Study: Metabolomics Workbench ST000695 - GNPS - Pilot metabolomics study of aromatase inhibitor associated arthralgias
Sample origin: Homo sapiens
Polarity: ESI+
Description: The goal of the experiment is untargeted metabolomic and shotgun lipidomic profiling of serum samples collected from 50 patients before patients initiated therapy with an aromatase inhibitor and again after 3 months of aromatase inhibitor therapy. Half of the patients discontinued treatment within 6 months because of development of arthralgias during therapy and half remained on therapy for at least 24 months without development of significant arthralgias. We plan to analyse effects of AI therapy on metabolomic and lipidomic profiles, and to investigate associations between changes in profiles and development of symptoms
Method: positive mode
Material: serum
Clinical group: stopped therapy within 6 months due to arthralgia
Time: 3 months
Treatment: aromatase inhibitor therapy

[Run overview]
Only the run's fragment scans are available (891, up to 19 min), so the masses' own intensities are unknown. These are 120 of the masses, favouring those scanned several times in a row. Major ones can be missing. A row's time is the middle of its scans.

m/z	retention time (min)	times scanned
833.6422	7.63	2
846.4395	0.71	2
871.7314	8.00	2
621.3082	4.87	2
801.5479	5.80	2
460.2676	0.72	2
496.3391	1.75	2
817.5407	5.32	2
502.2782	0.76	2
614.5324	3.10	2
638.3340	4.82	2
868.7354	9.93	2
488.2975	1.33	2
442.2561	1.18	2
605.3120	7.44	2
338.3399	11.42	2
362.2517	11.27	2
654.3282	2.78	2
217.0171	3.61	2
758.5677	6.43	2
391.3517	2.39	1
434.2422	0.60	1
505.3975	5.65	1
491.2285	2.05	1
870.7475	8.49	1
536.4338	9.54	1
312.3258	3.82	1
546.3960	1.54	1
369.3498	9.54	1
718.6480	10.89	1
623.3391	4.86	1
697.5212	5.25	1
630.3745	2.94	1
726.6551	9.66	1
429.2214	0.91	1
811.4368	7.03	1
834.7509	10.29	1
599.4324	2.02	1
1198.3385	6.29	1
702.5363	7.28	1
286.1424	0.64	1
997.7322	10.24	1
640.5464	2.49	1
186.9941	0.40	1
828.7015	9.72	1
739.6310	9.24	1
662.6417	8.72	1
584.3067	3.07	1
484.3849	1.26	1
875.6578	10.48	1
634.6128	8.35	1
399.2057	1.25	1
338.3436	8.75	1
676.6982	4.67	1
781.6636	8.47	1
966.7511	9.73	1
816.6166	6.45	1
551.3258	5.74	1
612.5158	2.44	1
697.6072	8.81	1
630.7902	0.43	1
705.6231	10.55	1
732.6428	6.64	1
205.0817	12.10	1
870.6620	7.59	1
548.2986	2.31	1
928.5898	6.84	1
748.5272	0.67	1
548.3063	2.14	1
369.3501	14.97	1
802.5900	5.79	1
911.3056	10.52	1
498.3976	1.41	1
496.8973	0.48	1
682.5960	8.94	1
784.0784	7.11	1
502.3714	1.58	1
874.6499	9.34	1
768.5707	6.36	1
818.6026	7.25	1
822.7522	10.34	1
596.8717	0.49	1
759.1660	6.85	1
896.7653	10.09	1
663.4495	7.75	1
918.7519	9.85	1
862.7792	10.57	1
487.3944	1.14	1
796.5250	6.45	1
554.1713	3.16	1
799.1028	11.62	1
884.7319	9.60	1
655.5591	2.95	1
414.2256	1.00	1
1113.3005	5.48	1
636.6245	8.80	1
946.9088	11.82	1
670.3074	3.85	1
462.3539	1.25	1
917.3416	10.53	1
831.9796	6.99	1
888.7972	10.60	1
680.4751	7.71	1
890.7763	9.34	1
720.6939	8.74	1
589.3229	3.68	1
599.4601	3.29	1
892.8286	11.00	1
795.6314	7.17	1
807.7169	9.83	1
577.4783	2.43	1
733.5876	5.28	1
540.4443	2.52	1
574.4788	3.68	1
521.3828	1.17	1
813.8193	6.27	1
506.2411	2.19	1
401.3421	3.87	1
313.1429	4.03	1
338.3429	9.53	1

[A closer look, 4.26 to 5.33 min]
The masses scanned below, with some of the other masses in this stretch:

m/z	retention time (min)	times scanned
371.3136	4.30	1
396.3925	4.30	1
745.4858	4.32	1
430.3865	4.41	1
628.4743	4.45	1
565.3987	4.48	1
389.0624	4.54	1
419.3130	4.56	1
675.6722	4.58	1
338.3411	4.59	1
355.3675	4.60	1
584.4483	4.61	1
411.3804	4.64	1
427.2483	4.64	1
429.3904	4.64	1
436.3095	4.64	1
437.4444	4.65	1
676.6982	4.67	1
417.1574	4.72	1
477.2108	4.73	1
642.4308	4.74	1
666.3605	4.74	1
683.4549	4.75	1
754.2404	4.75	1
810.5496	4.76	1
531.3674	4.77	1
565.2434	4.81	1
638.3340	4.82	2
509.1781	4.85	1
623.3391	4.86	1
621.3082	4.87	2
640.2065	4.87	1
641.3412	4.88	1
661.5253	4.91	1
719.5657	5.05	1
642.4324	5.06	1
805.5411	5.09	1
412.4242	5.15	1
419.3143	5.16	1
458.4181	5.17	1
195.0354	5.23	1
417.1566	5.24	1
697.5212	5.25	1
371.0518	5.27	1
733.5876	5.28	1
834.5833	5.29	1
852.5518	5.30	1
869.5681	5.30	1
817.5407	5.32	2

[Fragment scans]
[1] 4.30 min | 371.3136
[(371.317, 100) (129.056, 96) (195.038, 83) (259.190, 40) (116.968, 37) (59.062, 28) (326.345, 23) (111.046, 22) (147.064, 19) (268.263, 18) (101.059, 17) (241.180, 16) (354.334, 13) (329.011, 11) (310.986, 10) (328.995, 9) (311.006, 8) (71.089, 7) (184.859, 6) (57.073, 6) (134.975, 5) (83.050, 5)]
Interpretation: Likely Di(2-ethylhexyl) adipate, CCCCC(CC)COC(=O)CCCCC(=O)OCC(CC)CCCC (C22H42O4, [M+H]+).

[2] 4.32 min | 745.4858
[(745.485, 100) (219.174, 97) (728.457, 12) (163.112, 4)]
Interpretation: [M+NH4]+ of C44H61N3O6; best candidate, uncertain: CC(C)(C)c1cc(Cn2c(=O)n(Cc3cc(C(C)(C)C)c(O)c(C(C)(C)C)c3)c(=O)n(Cc3cc(C(C)(C)C)c(O)c(C(C)(C)C)c3)c2=O)ccc1O.
Peak assignments: 219.174 C15H23O+; 745.485 precursor
Chance of each structure for C44H61N3O6 [M+NH4]+: CC(C)(C)c1cc(Cn2c(=O)n(Cc3cc(C(C)(C)C)c(O)c(C(C)(C)C)c3)c(=O)n(Cc3cc(C(C)(C)C)c(O)c(C(C)(C)C)c3)c2=O)ccc1O 67%; none of these 33%

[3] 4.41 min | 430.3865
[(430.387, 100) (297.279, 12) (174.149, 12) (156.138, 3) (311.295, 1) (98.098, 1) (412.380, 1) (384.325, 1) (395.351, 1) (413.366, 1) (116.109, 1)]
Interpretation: Likely formula C25H51NO4 ([M+H]+, ion C25H52NO4+).
Peak assignments: 156.138 C9H18NO+; 174.149 C9H20NO2+; 297.279 C19H37O2+; 311.295 C20H39O2+; 395.351 C25H47O3+ loss of H2O + NH3; 412.380 C25H50NO3+ loss of H2O; 430.387 precursor
Chance of each structure for C25H51NO4 [M+H]+: CCCCCCCCCCCCCCCC(=O)OC(C)CN(CC(C)O)CC(C)O (in silico) 17%; none of these 83%

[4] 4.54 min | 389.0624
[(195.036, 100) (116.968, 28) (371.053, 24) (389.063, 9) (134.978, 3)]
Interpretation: Possibly a dimer of the ion at 195.036. Neutral losses: H2O to 371.053.

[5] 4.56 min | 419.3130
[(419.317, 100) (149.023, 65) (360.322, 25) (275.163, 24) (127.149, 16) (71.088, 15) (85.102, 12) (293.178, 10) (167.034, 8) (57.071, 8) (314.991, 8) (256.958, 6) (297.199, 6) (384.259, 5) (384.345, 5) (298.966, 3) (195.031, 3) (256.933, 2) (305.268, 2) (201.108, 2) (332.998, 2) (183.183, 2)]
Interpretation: Tentatively Diisononyl phthalate, CC(C)CCCCCCOC(=O)c1ccccc1C(=O)OCCCCCCC(C)C or a related isomer (C26H42O4, [M+H]+).
Peak assignments: 85.102 C6H13+; 127.149 C9H19+; 149.023 C8H5O3+; 167.034 C8H7O4+; 275.163 C17H23O3+; 419.317 precursor

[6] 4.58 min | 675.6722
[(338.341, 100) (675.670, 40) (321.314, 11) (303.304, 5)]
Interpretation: Composition C44H87N2O2+; not identified further.
Peak assignments: 303.304 C22H39+; 321.314 C22H41O+; 338.341 C22H44NO+; 675.670 precursor

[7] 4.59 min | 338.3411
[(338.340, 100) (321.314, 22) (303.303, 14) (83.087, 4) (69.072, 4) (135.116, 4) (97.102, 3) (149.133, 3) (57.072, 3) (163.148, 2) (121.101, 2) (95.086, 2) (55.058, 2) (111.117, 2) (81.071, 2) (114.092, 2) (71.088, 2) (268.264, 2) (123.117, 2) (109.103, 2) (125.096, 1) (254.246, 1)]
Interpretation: Composition C22H44NO+; not identified further.
Peak assignments: 81.071 C6H9+; 95.086 C7H11+; 97.102 C7H13+; 109.103 C8H13+; 111.117 C8H15+; 114.092 C6H12NO+; 121.101 C9H13+; 123.117 C9H15+; 125.096 C8H13O+; 135.116 C10H15+; 149.133 C11H17+; 163.148 C12H19+; 268.264 C17H34NO+ loss of C5H10; 303.303 C22H39+ loss of H2O + NH3; 321.314 C22H41O+ loss of NH3; 338.340 precursor

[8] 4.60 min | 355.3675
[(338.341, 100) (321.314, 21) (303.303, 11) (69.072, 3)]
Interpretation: Best ion formula, uncertain: C22H47N2O+.
Peak assignments: 338.341 C22H44NO+ loss of NH3

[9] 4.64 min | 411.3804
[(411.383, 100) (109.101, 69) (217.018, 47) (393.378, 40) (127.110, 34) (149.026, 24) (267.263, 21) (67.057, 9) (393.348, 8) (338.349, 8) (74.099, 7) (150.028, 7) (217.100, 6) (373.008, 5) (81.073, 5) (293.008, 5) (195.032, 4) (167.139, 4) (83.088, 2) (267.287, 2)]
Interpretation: Best ion formula, uncertain: C26H51O3+. This spectrum alone may not be enough to confirm it.

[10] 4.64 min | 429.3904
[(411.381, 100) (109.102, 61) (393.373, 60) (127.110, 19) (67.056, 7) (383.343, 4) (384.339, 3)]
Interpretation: Neutral losses: H2O to 411.381, 2 H2O to 393.373. Fragments with one fitting formula: 109.102 C8H13+.

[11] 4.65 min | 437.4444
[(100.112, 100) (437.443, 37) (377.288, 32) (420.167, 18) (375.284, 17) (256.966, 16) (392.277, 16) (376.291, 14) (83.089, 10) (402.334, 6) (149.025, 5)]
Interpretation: Composition C28H57N2O+; not identified further. A better scan would help confirm this.

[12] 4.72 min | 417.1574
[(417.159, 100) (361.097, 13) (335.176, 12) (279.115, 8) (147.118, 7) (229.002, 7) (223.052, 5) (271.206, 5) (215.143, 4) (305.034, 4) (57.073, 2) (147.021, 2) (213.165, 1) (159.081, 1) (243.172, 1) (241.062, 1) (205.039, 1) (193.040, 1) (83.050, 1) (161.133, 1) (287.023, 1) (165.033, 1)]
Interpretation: Likely CC(C)(C)c1ccc(OP2OCC3(COP(O)OC3)CO2)c(C(C)(C)C)c1 (C19H30O6P2, [M+H]+).
Peak assignments: 83.050 C5H7O+; 147.021 C5H8O3P+; 147.118 C11H15+; 159.081 C11H11O+; 161.133 C12H17+; 193.040 C3H15O5P2+; 205.039 C4H15O5P2+; 213.165 C16H21+; 215.143 C15H19O+; 223.052 C11H12O3P+; 229.002 C5H11O6P2+; 287.023 C11H13O5P2+; 305.034 C11H15O6P2+; 335.176 C19H28O3P+ loss of H3O3P; 361.097 C15H23O6P2+ loss of C4H8; 417.159 precursor
Chance of each structure for C19H30O6P2 [M+H]+: CC(C)(C)c1ccc(OP2OCC3(COP(O)OC3)CO2)c(C(C)(C)C)c1 79%; none of these 21%

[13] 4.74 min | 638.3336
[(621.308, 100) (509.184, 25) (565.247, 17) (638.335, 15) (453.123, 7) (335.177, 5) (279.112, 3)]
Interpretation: Best ion formula, uncertain: C33H54NO7P2+.
Peak assignments: 453.123 C21H27O7P2+; 509.184 C25H35O7P2+; 565.247 C29H43O7P2+ loss of C4H11N; 621.308 C33H51O7P2+ loss of NH3; 638.335 precursor
Chance of each structure for C33H50O7P2 [M+NH4]+: CC(C)(C)c1ccc(OP2OCC3(CO2)COP(=O)(Oc2ccc(C(C)(C)C)cc2C(C)(C)C)OC3)c(C(C)(C)C)c1 39%; none of these 61%

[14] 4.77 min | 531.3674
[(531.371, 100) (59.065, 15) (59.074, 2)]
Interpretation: Best ion formula, uncertain: C31H52N2O3P+. Another ion of the same compound would help confirm this.

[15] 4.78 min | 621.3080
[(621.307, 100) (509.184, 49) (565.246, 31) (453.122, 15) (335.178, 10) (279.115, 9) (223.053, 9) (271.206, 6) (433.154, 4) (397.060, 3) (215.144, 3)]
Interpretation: Likely formula C33H50O7P2 ([M+H]+, ion C33H51O7P2+).
Peak assignments: 215.144 C15H19O+; 223.053 C11H12O3P+; 271.206 C19H27O+; 279.115 C15H20O3P+; 397.060 C17H19O7P2+; 433.154 C19H31O7P2+; 453.122 C21H27O7P2+; 509.184 C25H35O7P2+; 565.246 C29H43O7P2+ loss of C4H8; 621.307 precursor

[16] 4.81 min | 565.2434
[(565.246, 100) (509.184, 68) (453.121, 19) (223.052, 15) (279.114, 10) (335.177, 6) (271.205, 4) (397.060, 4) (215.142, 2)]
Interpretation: Best ion formula, uncertain: C29H43O7P2+.
Peak assignments: 223.052 C11H12O3P+; 271.205 C19H27O+; 397.060 C17H19O7P2+; 453.121 C21H27O7P2+; 509.184 C25H35O7P2+ loss of C4H8; 565.246 precursor

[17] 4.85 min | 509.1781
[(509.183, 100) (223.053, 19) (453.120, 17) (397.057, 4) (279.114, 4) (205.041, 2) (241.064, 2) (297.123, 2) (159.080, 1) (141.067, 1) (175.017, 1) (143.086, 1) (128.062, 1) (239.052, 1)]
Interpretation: Likely metal adduct ion.

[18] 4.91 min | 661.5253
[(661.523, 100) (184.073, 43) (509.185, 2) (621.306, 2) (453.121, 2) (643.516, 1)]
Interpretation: SM 31:1;O2, C36H73N2O6P, [M+H]+; sphingomyelin by its class-specific fragments.
Peak assignments: 184.073 C5H15NO4P+; 661.523 precursor

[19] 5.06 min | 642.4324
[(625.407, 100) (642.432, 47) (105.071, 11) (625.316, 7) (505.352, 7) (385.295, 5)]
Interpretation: Best ion formula, uncertain: C38H60NO7+.
Peak assignments: 105.071 C8H9+; 385.295 C22H41O5+; 505.352 C30H49O6+; 625.407 C38H57O7+ loss of NH3; 642.432 precursor
Chance of each structure for C38H56O7 [M+NH4]+: CCCCCCCCCCCCCCCC(=O)OCC(O)C1OC(c2ccc(C)cc2)OC2COC(c3ccc(C)cc3)OC21 (in silico) 10%; none of these 90%

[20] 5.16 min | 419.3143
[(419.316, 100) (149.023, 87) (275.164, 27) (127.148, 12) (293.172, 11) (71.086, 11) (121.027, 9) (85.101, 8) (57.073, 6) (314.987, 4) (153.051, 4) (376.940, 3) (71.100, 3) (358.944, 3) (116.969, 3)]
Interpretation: Best ion formula, uncertain: C26H43O4+. This spectrum alone may not be enough to confirm it.
Peak assignments: 71.086 C5H11+; 85.101 C6H13+; 127.148 C9H19+; 149.023 C8H5O3+; 275.164 C17H23O3+; 419.316 precursor
Chance of each structure for C26H42O4 [M+H]+: Diisononyl phthalate, CC(C)CCCCCCOC(=O)c1ccccc1C(=O)OCCCCCCC(C)C 24%; Bis(3,5,5-trimethylhexyl) phthalate, CC(CCOC(=O)c1ccccc1C(=O)OCCC(C)CC(C)(C)C)CC(C)(C)C 3%; none of these 73%

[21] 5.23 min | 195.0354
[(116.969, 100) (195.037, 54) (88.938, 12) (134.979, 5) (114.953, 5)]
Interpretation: Likely inorganic or metal-containing ion.

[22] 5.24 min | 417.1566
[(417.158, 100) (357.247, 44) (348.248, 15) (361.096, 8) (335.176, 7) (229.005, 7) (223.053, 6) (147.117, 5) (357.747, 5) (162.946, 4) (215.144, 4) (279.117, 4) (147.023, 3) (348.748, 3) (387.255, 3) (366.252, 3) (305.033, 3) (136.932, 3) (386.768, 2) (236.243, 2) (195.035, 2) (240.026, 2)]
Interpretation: Best ion formula, uncertain: C19H31O6P2+.

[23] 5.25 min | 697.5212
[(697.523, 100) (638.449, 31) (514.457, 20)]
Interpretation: Lipid SM 32:1;O2 (C37H75N2O6P, [M+Na]+); chains and positions are not fixed.
Peak assignments: 638.449 C34H66NNaO6P+ loss of C3H9N; 697.523 precursor

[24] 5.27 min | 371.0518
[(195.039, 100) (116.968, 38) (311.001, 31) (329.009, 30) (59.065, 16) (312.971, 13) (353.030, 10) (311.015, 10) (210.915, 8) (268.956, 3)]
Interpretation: Likely metal adduct ion. A better scan would help confirm this.

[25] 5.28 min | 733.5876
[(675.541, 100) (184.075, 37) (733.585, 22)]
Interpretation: Best ion formula, uncertain: C40H82N2O7P+. A better scan would help confirm this.
Peak assignments: 184.075 C5H15NO4P+; 675.541 C37H76N2O6P+ loss of C3H6O; 733.585 precursor

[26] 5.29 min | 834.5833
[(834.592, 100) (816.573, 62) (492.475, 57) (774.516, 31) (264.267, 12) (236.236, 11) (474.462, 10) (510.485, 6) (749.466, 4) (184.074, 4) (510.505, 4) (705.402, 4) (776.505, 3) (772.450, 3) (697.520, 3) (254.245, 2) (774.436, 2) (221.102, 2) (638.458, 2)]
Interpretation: Composition C44H84NO13+; not identified further.
Peak assignments: 236.236 C16H30N+; 492.475 C32H62NO2+; 510.485 C32H64NO3+; 774.516 C41H74O13+•; 834.592 precursor

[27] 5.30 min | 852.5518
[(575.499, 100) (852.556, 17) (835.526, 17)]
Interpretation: Level 3: PI 34:2 | C43H79O13P | [M+NH4]+.

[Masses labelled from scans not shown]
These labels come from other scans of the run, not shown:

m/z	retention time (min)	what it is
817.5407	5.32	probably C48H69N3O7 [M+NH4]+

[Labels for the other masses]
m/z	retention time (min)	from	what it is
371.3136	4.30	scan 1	likely Di(2-ethylhexyl) adipate, C22H42O4 [M+H]+, usually a lab contaminant
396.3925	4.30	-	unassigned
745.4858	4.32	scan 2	tentatively CC(C)(C)c1cc(Cn2c(=O)n(Cc3cc(C(C)(C)C)c(O)c(C(C)(C)C)c3)c(=O)n(Cc3cc(C(C)(C)C)c(O)c(C(C)(C)C)c3)c2=O)ccc1O, C44H61N3O6 [M+NH4]+, usually a lab contaminant
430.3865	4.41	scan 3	probably C25H51NO4 [M+H]+
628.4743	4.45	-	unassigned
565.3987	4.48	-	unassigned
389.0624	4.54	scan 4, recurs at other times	unassigned (perhaps background, or a peak's tail)
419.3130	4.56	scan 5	tentatively Diisononyl phthalate or an isomer, C26H42O4 [M+H]+, usually a lab contaminant
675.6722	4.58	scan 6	C44H87N2O2+
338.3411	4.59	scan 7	C22H44NO+
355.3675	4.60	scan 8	tentatively C22H47N2O+
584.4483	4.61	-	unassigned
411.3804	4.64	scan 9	tentatively C26H51O3+
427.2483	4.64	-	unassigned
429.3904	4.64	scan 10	unassigned
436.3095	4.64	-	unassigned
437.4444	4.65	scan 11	probably C28H57N2O+
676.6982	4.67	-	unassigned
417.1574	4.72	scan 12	likely CC(C)(C)c1ccc(OP2OCC3(COP(O)OC3)CO2)c(C(C)(C)C)c1, C19H30O6P2 [M+H]+, usually a lab contaminant
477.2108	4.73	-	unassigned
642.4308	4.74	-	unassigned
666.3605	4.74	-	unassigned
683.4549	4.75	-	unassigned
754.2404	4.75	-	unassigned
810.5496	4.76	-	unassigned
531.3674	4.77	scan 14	tentatively C31H52N2O3P+
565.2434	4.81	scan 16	tentatively C29H43O7P2+
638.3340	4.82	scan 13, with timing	probably [M+NH4]+ of the molecule that gives 621.3082 (C33H50O7P2)
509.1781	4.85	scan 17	probably a metal adduct ion
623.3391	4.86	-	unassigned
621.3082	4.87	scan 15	probably C33H50O7P2 [M+H]+
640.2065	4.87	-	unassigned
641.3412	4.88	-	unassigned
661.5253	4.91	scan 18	SM 31:1;O2, C36H73N2O6P [M+H]+
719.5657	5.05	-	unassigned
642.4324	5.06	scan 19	tentatively C38H60NO7+
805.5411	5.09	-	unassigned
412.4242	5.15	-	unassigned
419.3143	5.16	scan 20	tentatively C26H43O4+
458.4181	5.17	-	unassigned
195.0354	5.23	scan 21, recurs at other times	probably an inorganic or metal-containing ion (perhaps background, or a peak's tail)
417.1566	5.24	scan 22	tentatively C19H31O6P2+
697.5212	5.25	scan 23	SM 32:1;O2, C37H75N2O6P [M+Na]+
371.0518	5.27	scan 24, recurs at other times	probably a metal adduct ion (perhaps background, or a peak's tail)
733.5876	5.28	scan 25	tentatively C40H82N2O7P+
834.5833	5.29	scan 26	C44H84NO13+
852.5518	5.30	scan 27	PI 34:2, C43H79O13P [M+NH4]+
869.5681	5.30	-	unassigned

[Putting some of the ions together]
- At 4.87 min, 2 masses probably come from one molecule, C33H50O7P2: 621.3082 [M+H]+ and 638.3340 [M+NH4]+.